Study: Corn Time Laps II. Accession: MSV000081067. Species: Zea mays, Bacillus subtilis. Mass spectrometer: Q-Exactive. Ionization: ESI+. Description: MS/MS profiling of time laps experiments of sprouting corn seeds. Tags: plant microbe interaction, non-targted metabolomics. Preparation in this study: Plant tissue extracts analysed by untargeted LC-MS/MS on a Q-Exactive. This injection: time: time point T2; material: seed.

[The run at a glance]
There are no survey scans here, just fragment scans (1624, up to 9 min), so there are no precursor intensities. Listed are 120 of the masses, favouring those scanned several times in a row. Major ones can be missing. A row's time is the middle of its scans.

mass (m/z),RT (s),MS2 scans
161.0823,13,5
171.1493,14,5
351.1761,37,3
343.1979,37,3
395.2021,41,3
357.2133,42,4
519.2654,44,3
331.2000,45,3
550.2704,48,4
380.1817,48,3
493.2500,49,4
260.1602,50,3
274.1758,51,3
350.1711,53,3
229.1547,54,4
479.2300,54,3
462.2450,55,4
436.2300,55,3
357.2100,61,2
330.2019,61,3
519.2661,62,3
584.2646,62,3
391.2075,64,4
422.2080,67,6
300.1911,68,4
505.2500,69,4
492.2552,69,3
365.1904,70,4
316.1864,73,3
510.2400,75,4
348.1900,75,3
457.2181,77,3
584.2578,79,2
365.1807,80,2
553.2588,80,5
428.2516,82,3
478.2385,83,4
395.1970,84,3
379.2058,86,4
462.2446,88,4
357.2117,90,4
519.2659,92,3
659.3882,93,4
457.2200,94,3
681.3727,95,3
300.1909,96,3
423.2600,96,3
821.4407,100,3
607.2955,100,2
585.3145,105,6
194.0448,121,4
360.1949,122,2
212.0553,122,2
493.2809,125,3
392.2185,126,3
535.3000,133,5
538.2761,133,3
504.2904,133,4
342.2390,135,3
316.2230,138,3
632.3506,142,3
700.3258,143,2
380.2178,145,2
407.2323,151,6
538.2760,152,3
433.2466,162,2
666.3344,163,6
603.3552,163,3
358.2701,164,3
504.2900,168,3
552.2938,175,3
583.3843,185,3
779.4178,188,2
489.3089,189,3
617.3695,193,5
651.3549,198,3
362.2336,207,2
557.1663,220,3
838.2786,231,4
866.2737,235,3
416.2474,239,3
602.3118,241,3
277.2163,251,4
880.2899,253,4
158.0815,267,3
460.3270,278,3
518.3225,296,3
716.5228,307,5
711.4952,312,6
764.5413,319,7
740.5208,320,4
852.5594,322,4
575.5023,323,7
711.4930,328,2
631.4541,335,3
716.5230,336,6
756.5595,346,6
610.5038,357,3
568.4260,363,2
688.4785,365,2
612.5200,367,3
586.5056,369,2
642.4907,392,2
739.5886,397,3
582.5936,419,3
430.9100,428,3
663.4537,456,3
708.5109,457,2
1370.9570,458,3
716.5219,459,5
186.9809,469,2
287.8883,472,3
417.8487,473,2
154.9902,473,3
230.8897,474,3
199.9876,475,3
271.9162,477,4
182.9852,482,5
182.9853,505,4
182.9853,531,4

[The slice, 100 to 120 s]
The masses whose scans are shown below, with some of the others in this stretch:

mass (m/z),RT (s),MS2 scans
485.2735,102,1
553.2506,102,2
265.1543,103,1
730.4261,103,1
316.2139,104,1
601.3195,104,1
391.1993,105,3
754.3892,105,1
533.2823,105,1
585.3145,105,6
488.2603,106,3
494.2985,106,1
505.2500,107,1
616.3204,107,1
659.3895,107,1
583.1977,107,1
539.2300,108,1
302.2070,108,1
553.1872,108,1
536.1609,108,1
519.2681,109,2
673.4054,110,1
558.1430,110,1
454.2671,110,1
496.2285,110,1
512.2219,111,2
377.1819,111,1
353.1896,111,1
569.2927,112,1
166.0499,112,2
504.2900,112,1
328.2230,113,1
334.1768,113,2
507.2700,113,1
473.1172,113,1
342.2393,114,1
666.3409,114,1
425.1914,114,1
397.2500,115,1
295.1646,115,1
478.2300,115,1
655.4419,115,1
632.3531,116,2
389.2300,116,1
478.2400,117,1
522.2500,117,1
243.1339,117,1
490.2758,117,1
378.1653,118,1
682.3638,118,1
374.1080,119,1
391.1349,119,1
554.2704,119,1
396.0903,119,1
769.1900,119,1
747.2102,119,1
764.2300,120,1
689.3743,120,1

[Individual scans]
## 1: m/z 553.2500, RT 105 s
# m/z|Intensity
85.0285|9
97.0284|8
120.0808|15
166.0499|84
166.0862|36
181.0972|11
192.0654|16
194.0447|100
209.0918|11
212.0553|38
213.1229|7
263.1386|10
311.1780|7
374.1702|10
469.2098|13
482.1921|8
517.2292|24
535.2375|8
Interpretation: Likely formula C25H36N4O10 ([M+H]+, ion C25H37N4O10+). A better scan would help confirm this. (p = 0.82).
Annotated peaks: m/z 85.0285 C4H5O2+; m/z 97.0284 C5H5O2+; m/z 120.0808 C8H10N+; m/z 166.0499 C8H8NO3+; m/z 166.0862 C9H12NO2+; m/z 181.0972 C9H13N2O2+; m/z 192.0654 C10H10NO3+; m/z 194.0447 C9H8NO4+; m/z 209.0918 C10H13N2O3+; m/z 212.0553 C9H10NO5+; m/z 213.1229 C10H17N2O3+; m/z 263.1386 C14H19N2O3+; m/z 374.1702 C19H24N3O5+; m/z 482.1921 C25H28N3O7+; m/z 517.2292 C25H33N4O8+ loss of 2 H2O; m/z 535.2375 C25H35N4O9+ loss of H2O
Possible structures for C25H36N4O10 [M+H]+ (probability): NC(=O)CCC(NC(=O)C1CCCN1C(=O)C(Cc1ccccc1)NCC(=O)C(O)C(O)C(O)CO)C(=O)O (in silico) 12%; other 88%

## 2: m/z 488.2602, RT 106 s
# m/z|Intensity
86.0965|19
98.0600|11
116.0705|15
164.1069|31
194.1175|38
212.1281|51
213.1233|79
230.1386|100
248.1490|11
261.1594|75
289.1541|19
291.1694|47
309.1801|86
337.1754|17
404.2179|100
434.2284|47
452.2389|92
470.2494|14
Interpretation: Likely formula C22H37N3O9 ([M+H]+, ion C22H38N3O9+). (p = 0.85).
Annotated peaks: m/z 86.0965 C5H12N+; m/z 98.0600 C5H8NO+; m/z 116.0705 C5H10NO2+; m/z 164.1069 C10H14NO+; m/z 194.1175 C11H16NO2+; m/z 212.1281 C11H18NO3+; m/z 213.1233 C10H17N2O3+; m/z 230.1386 C11H20NO4+; m/z 248.1490 C11H22NO5+; m/z 261.1594 C15H21N2O2+; m/z 291.1694 C16H23N2O3+; m/z 309.1801 C16H25N2O4+; m/z 337.1754 C17H25N2O5+; m/z 404.2179 C21H30N3O5+; m/z 434.2284 C22H32N3O6+ loss of 3 H2O; m/z 452.2389 C22H34N3O7+ loss of 2 H2O; m/z 470.2494 C22H36N3O8+ loss of H2O
Possible structures for C22H37N3O9 [M+H]+ (probability): CC(C)CC(NCC(=O)C(O)C(O)C(O)CO)C(=O)N1CCCC1C(=O)N1CCCC1C(=O)O (in silico) 9%; CCC(C)C(NCC(=O)C(O)C(O)C(O)CO)C(=O)N1CCCC1C(=O)N1CCCC1C(=O)O (in silico) 5%; other 86%

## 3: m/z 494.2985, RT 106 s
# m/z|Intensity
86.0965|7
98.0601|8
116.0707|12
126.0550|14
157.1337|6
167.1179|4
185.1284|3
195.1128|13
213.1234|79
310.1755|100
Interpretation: Low-mass fragments fit 116.0707 C5H10NO2+, 86.0965 C5H12N+.

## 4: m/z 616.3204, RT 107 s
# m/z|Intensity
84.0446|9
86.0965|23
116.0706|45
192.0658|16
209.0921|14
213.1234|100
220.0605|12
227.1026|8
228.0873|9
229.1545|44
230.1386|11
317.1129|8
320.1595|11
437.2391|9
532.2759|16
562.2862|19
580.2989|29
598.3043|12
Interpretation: Precursor loses 2 H2O to 580.2989, 3 H2O to 562.2862. Low-mass fragments fit 116.0706 C5H10NO2+, 86.0965 C5H12N+, 84.0446 C4H6NO+. Often a marker: 86.0965 (leucine or isoleucine immonium); isomers are possible.

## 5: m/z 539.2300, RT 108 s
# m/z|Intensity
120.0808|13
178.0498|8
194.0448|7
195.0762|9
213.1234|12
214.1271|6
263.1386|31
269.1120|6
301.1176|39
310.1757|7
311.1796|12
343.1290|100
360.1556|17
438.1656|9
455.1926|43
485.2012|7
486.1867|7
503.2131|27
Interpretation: Tentative composition C24H35N4O10+. (p = 0.56).
Annotated peaks: m/z 120.0808 C8H10N+; m/z 178.0498 C9H8NO3+; m/z 194.0448 C9H8NO4+; m/z 195.0762 C9H11N2O3+; m/z 213.1234 C10H17N2O3+; m/z 263.1386 C14H19N2O3+; m/z 269.1120 C12H17N2O5+; m/z 301.1176 C16H17N2O4+; m/z 310.1757 C15H24N3O4+; m/z 311.1796 C12H27N2O7+; m/z 343.1290 C18H19N2O5+; m/z 360.1556 C18H22N3O5+; m/z 438.1656 C23H24N3O6+; m/z 485.2012 C24H29N4O7+ loss of 3 H2O; m/z 486.1867 C24H28N3O8+ loss of 2 H2O + NH3; m/z 503.2131 C24H31N4O8+ loss of 2 H2O
Possible structures for C24H34N4O10 [M+H]+ (probability): NC(=O)CC(NCC(=O)C(O)C(O)C(O)CO)C(=O)N1CCCC1C(=O)NC(Cc1ccccc1)C(=O)O (in silico) 11%; other 89%

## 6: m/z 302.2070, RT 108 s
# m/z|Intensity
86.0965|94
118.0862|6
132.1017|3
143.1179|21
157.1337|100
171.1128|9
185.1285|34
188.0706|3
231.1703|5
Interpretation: [M+H]+ of C14H27N3O4; a weak lead is Ala-Ile-Val, CCC(C)C(NC(=O)C(C)N)C(=O)NC(C(=O)O)C(C)C or something close to it. (p = 0.57).
Annotated peaks: m/z 86.0965 C5H12N+; m/z 118.0862 C5H12NO2+; m/z 143.1179 C7H15N2O+; m/z 157.1337 C8H17N2O+; m/z 171.1128 C8H15N2O2+; m/z 185.1285 C9H17N2O2+; m/z 231.1703 C11H23N2O3+ loss of C3H5NO

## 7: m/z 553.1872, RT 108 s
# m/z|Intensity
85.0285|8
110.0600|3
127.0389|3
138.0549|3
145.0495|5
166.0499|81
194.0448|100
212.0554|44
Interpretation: [M+NH4]+ of C21H29NO15; a weak lead is DIBOA dihexose, COc1ccc2c(c1)OC(OC1OC(CO)C(O)C(OC3OC(CO)C(O)C(O)C3O)C1O)C(=O)N2O or something close to it. (p = 0.53). Likely class: Benzoxazines.
Annotated peaks: m/z 85.0285 C4H5O2+; m/z 145.0495 C6H9O4+; m/z 166.0499 C8H8NO3+; m/z 194.0448 C9H8NO4+; m/z 212.0554 C9H10NO5+
Possible structures for C21H29NO15 [M+NH4]+ (probability): DIBOA dihexose, COc1ccc2c(c1)OC(OC1OC(CO)C(O)C(OC3OC(CO)C(O)C(O)C3O)C1O)C(=O)N2O 26%; COc1ccc2c(c1)OC(OC1OC(CO)C(O)C(O)C1O)C(=O)N2OC1OC(CO)C(O)C(O)C1O 13%; COc1ccc2c(c1)OC(OC1OC(COC3OC(CO)C(O)C(O)C3O)C(O)C(O)C1O)C(=O)N2O (in silico) 5%; COc1ccc2c(c1)OC(OC1OC(CO)C(OC3OC(CO)C(O)C(O)C3O)C(O)C1O)C(=O)N2O (in silico) 3%; DIMBOA + O-Hex-Hex, COc1ccc2c(c1)OC(OC1OC(CO)C(O)C(O)C1OC1OC(CO)C(O)C(O)C1O)C(=O)N2O (in silico) 3%; other 50%

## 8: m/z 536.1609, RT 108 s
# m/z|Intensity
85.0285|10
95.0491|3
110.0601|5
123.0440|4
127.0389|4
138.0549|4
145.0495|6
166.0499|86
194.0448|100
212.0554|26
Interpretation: Comes out with scan 7, and the two masses fit one molecule, C21H29NO15, as [M+NH4]+ there and [M+H]+ here. That would make the ion C21H30NO15+.
Annotated peaks: m/z 85.0285 C4H5O2+; m/z 110.0601 C6H8NO+; m/z 138.0549 C7H8NO2+; m/z 145.0495 C6H9O4+; m/z 166.0499 C8H8NO3+; m/z 194.0448 C9H8NO4+; m/z 212.0554 C9H10NO5+

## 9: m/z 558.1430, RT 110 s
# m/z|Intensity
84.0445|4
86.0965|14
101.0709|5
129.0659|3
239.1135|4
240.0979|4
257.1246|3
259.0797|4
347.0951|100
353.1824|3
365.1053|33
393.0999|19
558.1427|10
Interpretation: Comes out with scan 7, and the two masses fit one molecule, C21H29NO15, as [M+NH4]+ there and [M+Na]+ here. So this ion is probably C21H29NNaO15+.
Annotated peaks: m/z 86.0965 C5H12N+; m/z 239.1135 C9H19O7+; m/z 240.0979 C13H15NNaO2+; m/z 393.0999 C13H22NaO12+; m/z 558.1427 C21H29NNaO15+ (precursor)

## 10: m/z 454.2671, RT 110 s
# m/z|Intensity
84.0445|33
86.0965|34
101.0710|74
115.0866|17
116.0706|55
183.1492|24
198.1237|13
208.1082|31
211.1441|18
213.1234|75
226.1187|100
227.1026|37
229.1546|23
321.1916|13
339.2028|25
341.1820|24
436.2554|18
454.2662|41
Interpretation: Likely formula C21H35N5O6 ([M+H]+, ion C21H36N5O6+). (p = 0.93).
Annotated peaks: m/z 84.0445 C4H6NO+; m/z 86.0965 C5H12N+; m/z 101.0710 C4H9N2O+; m/z 115.0866 C5H11N2O+; m/z 116.0706 C5H10NO2+; m/z 183.1492 C10H19N2O+; m/z 198.1237 C9H16N3O2+; m/z 208.1082 C10H14N3O2+; m/z 211.1441 C11H19N2O2+; m/z 213.1234 C10H17N2O3+; m/z 226.1187 C10H16N3O3+; m/z 227.1026 C10H15N2O4+; m/z 229.1546 C11H21N2O3+; m/z 321.1916 C16H25N4O3+; m/z 339.2028 C16H27N4O4+; m/z 341.1820 C15H25N4O5+; m/z 436.2554 C21H34N5O5+ loss of H2O; m/z 454.2662 C21H36N5O6+ (precursor)

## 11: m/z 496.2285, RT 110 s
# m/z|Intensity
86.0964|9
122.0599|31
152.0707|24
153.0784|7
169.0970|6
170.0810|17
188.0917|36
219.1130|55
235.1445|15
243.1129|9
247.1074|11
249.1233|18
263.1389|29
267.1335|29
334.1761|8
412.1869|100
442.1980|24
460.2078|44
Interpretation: Precursor loses 2 H2O to 460.2078, 3 H2O to 442.1980. Low-mass fragments fit 86.0964 C5H12N+. Candidate ion formulas, none certain: C23H34N3O9+ 0.25.

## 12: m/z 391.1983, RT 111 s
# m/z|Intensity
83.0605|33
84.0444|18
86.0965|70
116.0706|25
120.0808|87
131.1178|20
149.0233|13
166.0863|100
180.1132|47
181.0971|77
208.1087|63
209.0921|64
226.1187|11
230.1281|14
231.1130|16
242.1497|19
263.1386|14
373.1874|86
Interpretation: Likely formula C19H26N4O5 ([M+H]+, ion C19H27N4O5+). (p = 0.97).
Annotated peaks: m/z 83.0605 C4H7N2+; m/z 84.0444 C4H6NO+; m/z 86.0965 C5H12N+; m/z 116.0706 C5H10NO2+; m/z 120.0808 C8H10N+; m/z 131.1178 C6H15N2O+; m/z 149.0233 C8H5O3+; m/z 166.0863 C9H12NO2+; m/z 180.1132 C9H14N3O+; m/z 181.0971 C9H13N2O2+; m/z 208.1087 C10H14N3O2+; m/z 209.0921 C10H13N2O3+; m/z 226.1187 C10H16N3O3+; m/z 230.1281 C13H16N3O+; m/z 231.1130 C13H15N2O2+; m/z 242.1497 C11H20N3O3+; m/z 263.1386 C14H19N2O3+; m/z 373.1874 C19H25N4O4+ loss of H2O
Possible structures for C19H26N4O5 [M+H]+ (probability): Gln-Phe-Pro, NC(=O)CCC(N)C(=O)NC(Cc1ccccc1)C(=O)N1CCCC1C(=O)O 11%; Gln-Pro-Phe, NC(=O)CCC(N)C(=O)N1CCCC1C(=O)NC(Cc1ccccc1)C(=O)O 6%; other 83%

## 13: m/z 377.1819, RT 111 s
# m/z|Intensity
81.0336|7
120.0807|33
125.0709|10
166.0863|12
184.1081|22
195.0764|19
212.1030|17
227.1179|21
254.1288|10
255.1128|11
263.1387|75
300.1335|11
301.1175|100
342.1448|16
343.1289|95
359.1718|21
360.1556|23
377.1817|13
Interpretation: [M+H]+ of C18H24N4O5; a weak lead is Asn-Pro-Phe, NC(=O)CC(N)C(=O)N1CCCC1C(=O)NC(Cc1ccccc1)C(=O)O or something close to it. (p = 0.60).
Annotated peaks: m/z 81.0336 C5H5O+; m/z 120.0807 C8H10N+; m/z 125.0709 C6H9N2O+; m/z 166.0863 C9H12NO2+; m/z 184.1081 C8H14N3O2+; m/z 195.0764 C9H11N2O3+; m/z 212.1030 C9H14N3O3+; m/z 227.1179 C14H15N2O+; m/z 254.1288 C15H16N3O+; m/z 255.1128 C15H15N2O2+; m/z 263.1387 C14H19N2O3+; m/z 300.1335 C16H18N3O3+ loss of C2H7NO2; m/z 301.1175 C16H17N2O4+ loss of C2H8N2O; m/z 342.1448 C18H20N3O4+ loss of H2O + NH3; m/z 359.1718 C18H23N4O4+ loss of H2O; m/z 360.1556 C18H22N3O5+ loss of NH3; m/z 377.1817 C18H25N4O5+ (precursor)

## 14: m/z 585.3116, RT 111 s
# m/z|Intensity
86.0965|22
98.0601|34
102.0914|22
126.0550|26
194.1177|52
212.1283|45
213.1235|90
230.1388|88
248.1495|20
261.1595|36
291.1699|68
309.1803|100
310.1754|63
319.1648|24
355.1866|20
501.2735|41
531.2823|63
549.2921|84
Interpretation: Likely formula C27H44N4O10 ([M+H]+, ion C27H45N4O10+). (p = 0.88).
Annotated peaks: m/z 86.0965 C5H12N+; m/z 98.0601 C5H8NO+; m/z 102.0914 C5H12NO+; m/z 126.0550 C6H8NO2+; m/z 194.1177 C11H16NO2+; m/z 212.1283 C11H18NO3+; m/z 213.1235 C10H17N2O3+; m/z 230.1388 C11H20NO4+; m/z 248.1495 C11H22NO5+; m/z 261.1595 C15H21N2O2+; m/z 291.1699 C16H23N2O3+; m/z 309.1803 C16H25N2O4+; m/z 310.1754 C15H24N3O4+; m/z 319.1648 C17H23N2O4+; m/z 355.1866 C17H27N2O6+; m/z 501.2735 C26H37N4O6+; m/z 531.2823 C27H39N4O7+ loss of 3 H2O; m/z 549.2921 C27H41N4O8+ loss of 2 H2O
Possible structures for C27H44N4O10 [M+H]+ (probability): CC(C)CC(NCC(=O)C(O)C(O)C(O)CO)C(=O)N1CCCC1C(=O)N1CCCC1C(=O)N1CCCC1C(=O)O (in silico) 11%; CCC(C)C(NCC(=O)C(O)C(O)C(O)CO)C(=O)N1CCCC1C(=O)N1CCCC1C(=O)N1CCCC1C(=O)O (in silico) 3%; other 86%

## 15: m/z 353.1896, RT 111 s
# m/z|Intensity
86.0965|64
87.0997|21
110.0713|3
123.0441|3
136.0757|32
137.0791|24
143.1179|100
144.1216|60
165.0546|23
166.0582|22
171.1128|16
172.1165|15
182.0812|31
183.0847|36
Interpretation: Tentative composition C17H26N3O5+. The selected precursor is its M+1 isotope peak. (p = 0.66)

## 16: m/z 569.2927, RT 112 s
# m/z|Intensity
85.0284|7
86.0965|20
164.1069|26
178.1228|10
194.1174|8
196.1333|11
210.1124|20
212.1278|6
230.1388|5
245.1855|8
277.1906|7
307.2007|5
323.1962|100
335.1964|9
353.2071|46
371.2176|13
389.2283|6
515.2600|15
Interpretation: Precursor loses 3 H2O to 515.2600. Low-mass fragments fit 86.0965 C5H12N+, 85.0284 C4H5O2+. Often a marker: 86.0965 (leucine or isoleucine immonium); isomers are possible.

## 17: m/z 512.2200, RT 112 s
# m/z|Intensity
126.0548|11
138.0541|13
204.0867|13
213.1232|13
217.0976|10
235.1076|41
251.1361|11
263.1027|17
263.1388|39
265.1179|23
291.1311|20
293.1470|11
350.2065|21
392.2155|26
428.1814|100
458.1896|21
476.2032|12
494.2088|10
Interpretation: Likely formula C23H33N3O10 ([M+H]+, ion C23H34N3O10+). (p = 0.87).
Annotated peaks: m/z 126.0548 C6H8NO2+; m/z 138.0541 C7H8NO2+; m/z 204.0867 C8H14NO5+; m/z 213.1232 C10H17N2O3+; m/z 217.0976 C12H13N2O2+; m/z 235.1076 C12H15N2O3+; m/z 263.1027 C13H15N2O4+; m/z 263.1388 C14H19N2O3+; m/z 265.1179 C13H17N2O4+; m/z 350.2065 C18H28N3O4+; m/z 428.1814 C22H26N3O6+; m/z 476.2032 C23H30N3O8+ loss of 2 H2O
Possible structures for C23H33N3O10 [M+H]+ (probability): O=C(O)C(Cc1ccccc1)NC(=O)C1CCCN1C(=O)C(CO)NCC(=O)C(O)C(O)C(O)CO (in silico) 21%; other 79%

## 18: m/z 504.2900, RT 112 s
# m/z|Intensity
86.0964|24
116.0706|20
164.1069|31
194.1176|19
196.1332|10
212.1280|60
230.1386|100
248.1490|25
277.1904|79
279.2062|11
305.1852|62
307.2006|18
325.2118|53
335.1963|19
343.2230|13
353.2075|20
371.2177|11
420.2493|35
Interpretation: Tentative composition C23H42N3O9+. (p = 0.68).
Annotated peaks: m/z 86.0964 C5H12N+; m/z 116.0706 C5H10NO2+; m/z 164.1069 C10H14NO+; m/z 194.1176 C11H16NO2+; m/z 196.1332 C11H18NO2+; m/z 212.1280 C11H18NO3+; m/z 230.1386 C11H20NO4+; m/z 248.1490 C11H22NO5+; m/z 277.1904 C16H25N2O2+; m/z 279.2062 C16H27N2O2+; m/z 307.2006 C17H27N2O3+; m/z 325.2118 C17H29N2O4+; m/z 343.2230 C17H31N2O5+; m/z 353.2075 C18H29N2O5+; m/z 371.2177 C18H31N2O6+; m/z 420.2493 C22H34N3O5+

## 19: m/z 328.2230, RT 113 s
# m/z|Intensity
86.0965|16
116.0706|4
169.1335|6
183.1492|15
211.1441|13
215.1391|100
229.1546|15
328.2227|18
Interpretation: Likely formula C16H29N3O4 ([M+H]+, ion C16H30N3O4+). (p = 1.00).
Annotated peaks: m/z 86.0965 C5H12N+; m/z 116.0706 C5H10NO2+; m/z 169.1335 C9H17N2O+; m/z 183.1492 C10H19N2O+; m/z 211.1441 C11H19N2O2+; m/z 215.1391 C10H19N2O3+; m/z 229.1546 C11H21N2O3+ loss of C5H9NO; m/z 328.2227 C16H30N3O4+ (precursor)
Possible structures for C16H29N3O4 [M+H]+ (probability): Ile-Pro-Val, CCC(C)C(N)C(=O)N1CCCC1C(=O)NC(C(=O)O)C(C)C 45%; Leu-Pro-Val, CC(C)CC(N)C(=O)N1CCCC1C(=O)NC(C(=O)O)C(C)C 7%; other 48%

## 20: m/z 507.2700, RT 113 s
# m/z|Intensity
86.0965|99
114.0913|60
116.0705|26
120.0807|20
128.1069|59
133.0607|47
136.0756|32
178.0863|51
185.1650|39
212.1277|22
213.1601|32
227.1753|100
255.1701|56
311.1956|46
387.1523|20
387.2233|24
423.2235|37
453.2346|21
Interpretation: Low-mass fragments fit 120.0807 C8H10N+, 116.0705 C5H10NO2+, 86.0965 C5H12N+. Often a marker: 120.0807 (phenylalanine immonium), 86.0965 (leucine or isoleucine immonium); isomers are possible. Candidate ion formulas, none certain: C26H39N2O8+ 0.14.

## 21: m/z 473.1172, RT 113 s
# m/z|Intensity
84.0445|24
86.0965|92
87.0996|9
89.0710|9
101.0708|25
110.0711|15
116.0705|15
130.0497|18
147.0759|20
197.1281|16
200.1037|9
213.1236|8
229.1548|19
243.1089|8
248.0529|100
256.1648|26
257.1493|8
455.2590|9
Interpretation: Tentative composition C20H22N2NaO10+. This ion alone may not settle the call. (p = 0.61).
Annotated peaks: m/z 84.0445 C4H6NO+; m/z 86.0965 C5H12N+; m/z 89.0710 C3H9N2O+; m/z 101.0708 C4H9N2O+; m/z 116.0705 C5H10NO2+; m/z 130.0497 C5H8NO3+; m/z 147.0759 C5H11N2O3+; m/z 197.1281 C10H17N2O2+; m/z 200.1037 C11H15NNaO+; m/z 248.0529 C10H11NNaO5+

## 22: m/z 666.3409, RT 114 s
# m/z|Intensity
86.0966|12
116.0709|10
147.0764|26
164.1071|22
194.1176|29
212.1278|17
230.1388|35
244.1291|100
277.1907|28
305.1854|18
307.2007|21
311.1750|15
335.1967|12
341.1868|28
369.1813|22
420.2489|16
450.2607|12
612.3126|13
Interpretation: Precursor loses 3 H2O to 612.3126. Low-mass fragments fit 116.0709 C5H10NO2+, 86.0966 C5H12N+.

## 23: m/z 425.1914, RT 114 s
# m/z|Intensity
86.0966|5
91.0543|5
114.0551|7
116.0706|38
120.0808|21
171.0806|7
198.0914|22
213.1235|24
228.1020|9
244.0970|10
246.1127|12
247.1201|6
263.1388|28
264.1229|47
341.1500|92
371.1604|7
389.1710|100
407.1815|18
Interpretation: Likely formula C20H28N2O8 ([M+H]+, ion C20H29N2O8+). (p = 0.95). Likely class: Carboxylic acids and derivatives.
Annotated peaks: m/z 86.0966 C5H12N+; m/z 91.0543 C7H7+; m/z 114.0551 C5H8NO2+; m/z 116.0706 C5H10NO2+; m/z 120.0808 C8H10N+; m/z 171.0806 C12H11O+; m/z 198.0914 C13H12NO+; m/z 213.1235 C10H17N2O3+; m/z 228.1020 C14H14NO2+; m/z 244.0970 C14H14NO3+; m/z 246.1127 C14H16NO3+; m/z 263.1388 C14H19N2O3+; m/z 264.1229 C14H18NO4+; m/z 341.1500 C19H21N2O4+; m/z 371.1604 C20H23N2O5+ loss of 3 H2O; m/z 389.1710 C20H25N2O6+ loss of 2 H2O; m/z 407.1815 C20H27N2O7+ loss of H2O
Possible structures for C20H28N2O8 [M+H]+ (probability): O=C(CNC(Cc1ccccc1)C(=O)N1CCCC1C(=O)O)C(O)C(O)C(O)CO (in silico) 13%; O=C(O)C1CCCN1C(=O)C(Cc1ccccc1)NCC1(O)OC(CO)C(O)C1O (in silico) 4%; other 83%

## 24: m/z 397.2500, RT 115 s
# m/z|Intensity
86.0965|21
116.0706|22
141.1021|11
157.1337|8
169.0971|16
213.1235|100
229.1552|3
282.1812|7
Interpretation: Low-mass fragments fit 116.0706 C5H10NO2+, 86.0965 C5H12N+. Often a marker: 86.0965 (leucine or isoleucine immonium); isomers are possible. Candidate ion formulas, none certain: C24H33N2O3+ 0.27; C21H37N2O3S+ 0.08.

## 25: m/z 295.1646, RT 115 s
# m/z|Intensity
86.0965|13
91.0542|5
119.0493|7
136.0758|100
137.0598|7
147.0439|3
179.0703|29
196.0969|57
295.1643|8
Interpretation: Likely formula C15H22N2O4 ([M+H]+, ion C15H23N2O4+). (p = 0.98). Likely class: Carboxylic acids and derivatives.
Annotated peaks: m/z 86.0965 C5H12N+; m/z 91.0542 C7H7+; m/z 119.0493 C8H7O+; m/z 136.0758 C8H10NO+; m/z 137.0598 C8H9O2+; m/z 179.0703 C10H11O3+; m/z 196.0969 C10H14NO3+ loss of C5H9NO; m/z 295.1643 C15H23N2O4+ (precursor)
Possible structures for C15H22N2O4 [M+H]+ (probability): COC(=O)C(Cc1ccc(O)cc1)NC(=O)C(N)C(C)C 18%; other 82%

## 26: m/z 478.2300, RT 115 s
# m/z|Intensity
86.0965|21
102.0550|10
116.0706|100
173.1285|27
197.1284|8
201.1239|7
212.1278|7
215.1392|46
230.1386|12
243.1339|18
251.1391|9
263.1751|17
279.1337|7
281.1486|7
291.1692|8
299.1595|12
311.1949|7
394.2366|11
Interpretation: Low-mass fragments fit 116.0706 C5H10NO2+, 102.0550 C4H8NO2+, 86.0965 C5H12N+. Often a marker: 86.0965 (leucine or isoleucine immonium); isomers are possible.

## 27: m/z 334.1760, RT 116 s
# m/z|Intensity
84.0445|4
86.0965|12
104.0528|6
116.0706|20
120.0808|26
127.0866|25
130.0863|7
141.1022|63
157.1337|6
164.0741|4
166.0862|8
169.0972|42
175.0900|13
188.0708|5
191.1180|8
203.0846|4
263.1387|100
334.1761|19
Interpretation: [M+H]+ of C17H23N3O4; probably Ala-Pro-Phe, CC(N)C(=O)N1CCCC1C(=O)NC(Cc1ccccc1)C(=O)O or a near isomer. (p = 0.73).
Annotated peaks: m/z 84.0445 C4H6NO+; m/z 86.0965 C5H12N+; m/z 116.0706 C5H10NO2+; m/z 120.0808 C8H10N+; m/z 127.0866 C6H11N2O+; m/z 130.0863 C6H12NO2+; m/z 141.1022 C7H13N2O+; m/z 157.1337 C8H17N2O+; m/z 166.0862 C9H12NO2+; m/z 169.0972 C8H13N2O2+; m/z 188.0708 C11H10NO2+; m/z 191.1180 C11H15N2O+; m/z 263.1387 C14H19N2O3+ loss of C3H5NO; m/z 334.1761 C17H24N3O4+ (precursor)

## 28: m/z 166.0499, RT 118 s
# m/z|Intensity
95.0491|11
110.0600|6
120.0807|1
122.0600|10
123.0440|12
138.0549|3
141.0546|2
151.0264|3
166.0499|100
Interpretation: Formula C8H7NO3, ion [M+H]+. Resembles Coixol (COc1ccc2[nH]c(=O)oc2c1) but not peak for peak; possibly an isomer.
Annotated peaks: m/z 95.0491 C6H7O+ loss of C2HNO2; m/z 110.0600 C6H8NO+ loss of C2O2; m/z 122.0600 C7H8NO+ loss of CO2; m/z 123.0440 C7H7O2+ loss of HNCO; m/z 138.0549 C7H8NO2+ loss of CO; m/z 151.0264 C7H5NO3+•; m/z 166.0499 C8H8NO3+ (precursor)

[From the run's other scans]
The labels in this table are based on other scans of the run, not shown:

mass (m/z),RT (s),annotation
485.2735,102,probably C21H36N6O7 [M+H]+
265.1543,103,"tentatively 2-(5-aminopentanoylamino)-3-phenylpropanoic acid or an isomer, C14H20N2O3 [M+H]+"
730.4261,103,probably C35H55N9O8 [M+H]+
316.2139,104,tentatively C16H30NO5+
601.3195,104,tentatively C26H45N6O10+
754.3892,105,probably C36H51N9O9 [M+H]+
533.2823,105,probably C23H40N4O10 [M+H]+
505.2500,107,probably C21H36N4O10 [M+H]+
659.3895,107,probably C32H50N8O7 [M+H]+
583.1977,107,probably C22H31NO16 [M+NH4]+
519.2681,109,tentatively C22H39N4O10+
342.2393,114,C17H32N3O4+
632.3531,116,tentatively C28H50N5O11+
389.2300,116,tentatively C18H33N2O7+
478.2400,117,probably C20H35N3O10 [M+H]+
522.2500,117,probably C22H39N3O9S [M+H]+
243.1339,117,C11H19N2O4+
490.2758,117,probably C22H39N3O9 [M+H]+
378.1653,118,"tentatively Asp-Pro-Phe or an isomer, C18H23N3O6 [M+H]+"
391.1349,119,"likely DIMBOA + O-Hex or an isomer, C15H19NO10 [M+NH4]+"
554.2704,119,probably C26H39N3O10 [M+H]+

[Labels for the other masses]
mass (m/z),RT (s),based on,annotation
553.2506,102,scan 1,probably C25H36N4O10 [M+H]+
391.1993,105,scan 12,probably C19H26N4O5 [M+H]+
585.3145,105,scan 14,probably C27H44N4O10 [M+H]+
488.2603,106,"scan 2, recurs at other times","probably C22H37N3O9 [M+H]+ (perhaps background, or a peak's tail)"
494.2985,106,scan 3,unknown
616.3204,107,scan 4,unknown
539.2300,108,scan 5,tentatively C24H35N4O10+
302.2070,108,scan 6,"tentatively Ala-Ile-Val or an isomer, C14H27N3O4 [M+H]+"
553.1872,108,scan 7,"tentatively DIBOA dihexose or an isomer, C21H29NO15 [M+NH4]+"
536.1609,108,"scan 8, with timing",probably [M+H]+ of the molecule that gives 553.1872 (tentatively DIBOA dihexose or an isomer)
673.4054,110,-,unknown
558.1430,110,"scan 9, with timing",probably [M+Na]+ of the molecule that gives 553.1872 (tentatively DIBOA dihexose or an isomer)
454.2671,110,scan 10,probably C21H35N5O6 [M+H]+
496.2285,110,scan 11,unknown
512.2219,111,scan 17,probably C23H33N3O10 [M+H]+
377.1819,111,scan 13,"tentatively Asn-Pro-Phe or an isomer, C18H24N4O5 [M+H]+"
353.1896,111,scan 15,perhaps an isotope peak of C17H26N3O5+
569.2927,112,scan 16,unknown
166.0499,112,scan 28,"tentatively Coixol or an isomer, C8H7NO3 [M+H]+"
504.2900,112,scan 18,tentatively C23H42N3O9+
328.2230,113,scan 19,probably C16H29N3O4 [M+H]+
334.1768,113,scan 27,"likely Ala-Pro-Phe or an isomer, C17H23N3O4 [M+H]+"
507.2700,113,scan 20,unknown
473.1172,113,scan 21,tentatively C20H22N2NaO10+
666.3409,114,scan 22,unknown
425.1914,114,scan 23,probably C20H28N2O8 [M+H]+
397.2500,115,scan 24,unknown
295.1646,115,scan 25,probably C15H22N2O4 [M+H]+
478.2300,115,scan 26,unknown
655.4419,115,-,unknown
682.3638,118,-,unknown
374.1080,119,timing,probably [M+H]+ of the molecule that gives 391.1349 (likely DIMBOA + O-Hex or an isomer)
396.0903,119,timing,probably [M+Na]+ of the molecule that gives 391.1349 (likely DIMBOA + O-Hex or an isomer)
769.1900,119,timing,probably [2M+Na]+ of the molecule that gives 391.1349 (likely DIMBOA + O-Hex or an isomer)
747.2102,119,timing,probably [2M+H]+ of the molecule that gives 391.1349 (likely DIMBOA + O-Hex or an isomer)
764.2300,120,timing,probably [2M+NH4]+ of the molecule that gives 391.1349 (likely DIMBOA + O-Hex or an isomer)
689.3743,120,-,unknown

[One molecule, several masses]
- At 108 s, 3 masses probably come from one molecule, tentatively DIBOA dihexose or an isomer (C21H29NO15): 553.1872 [M+NH4]+, 536.1609 [M+H]+ and 558.1430 [M+Na]+.
- At 119 s, 6 masses probably come from one molecule, likely DIMBOA + O-Hex or an isomer (C15H19NO10): 391.1349 [M+NH4]+, 374.1080 [M+H]+, 396.0903 [M+Na]+, 747.2102 [2M+H]+, 769.1900 [2M+Na]+ and 764.2300 [2M+NH4]+.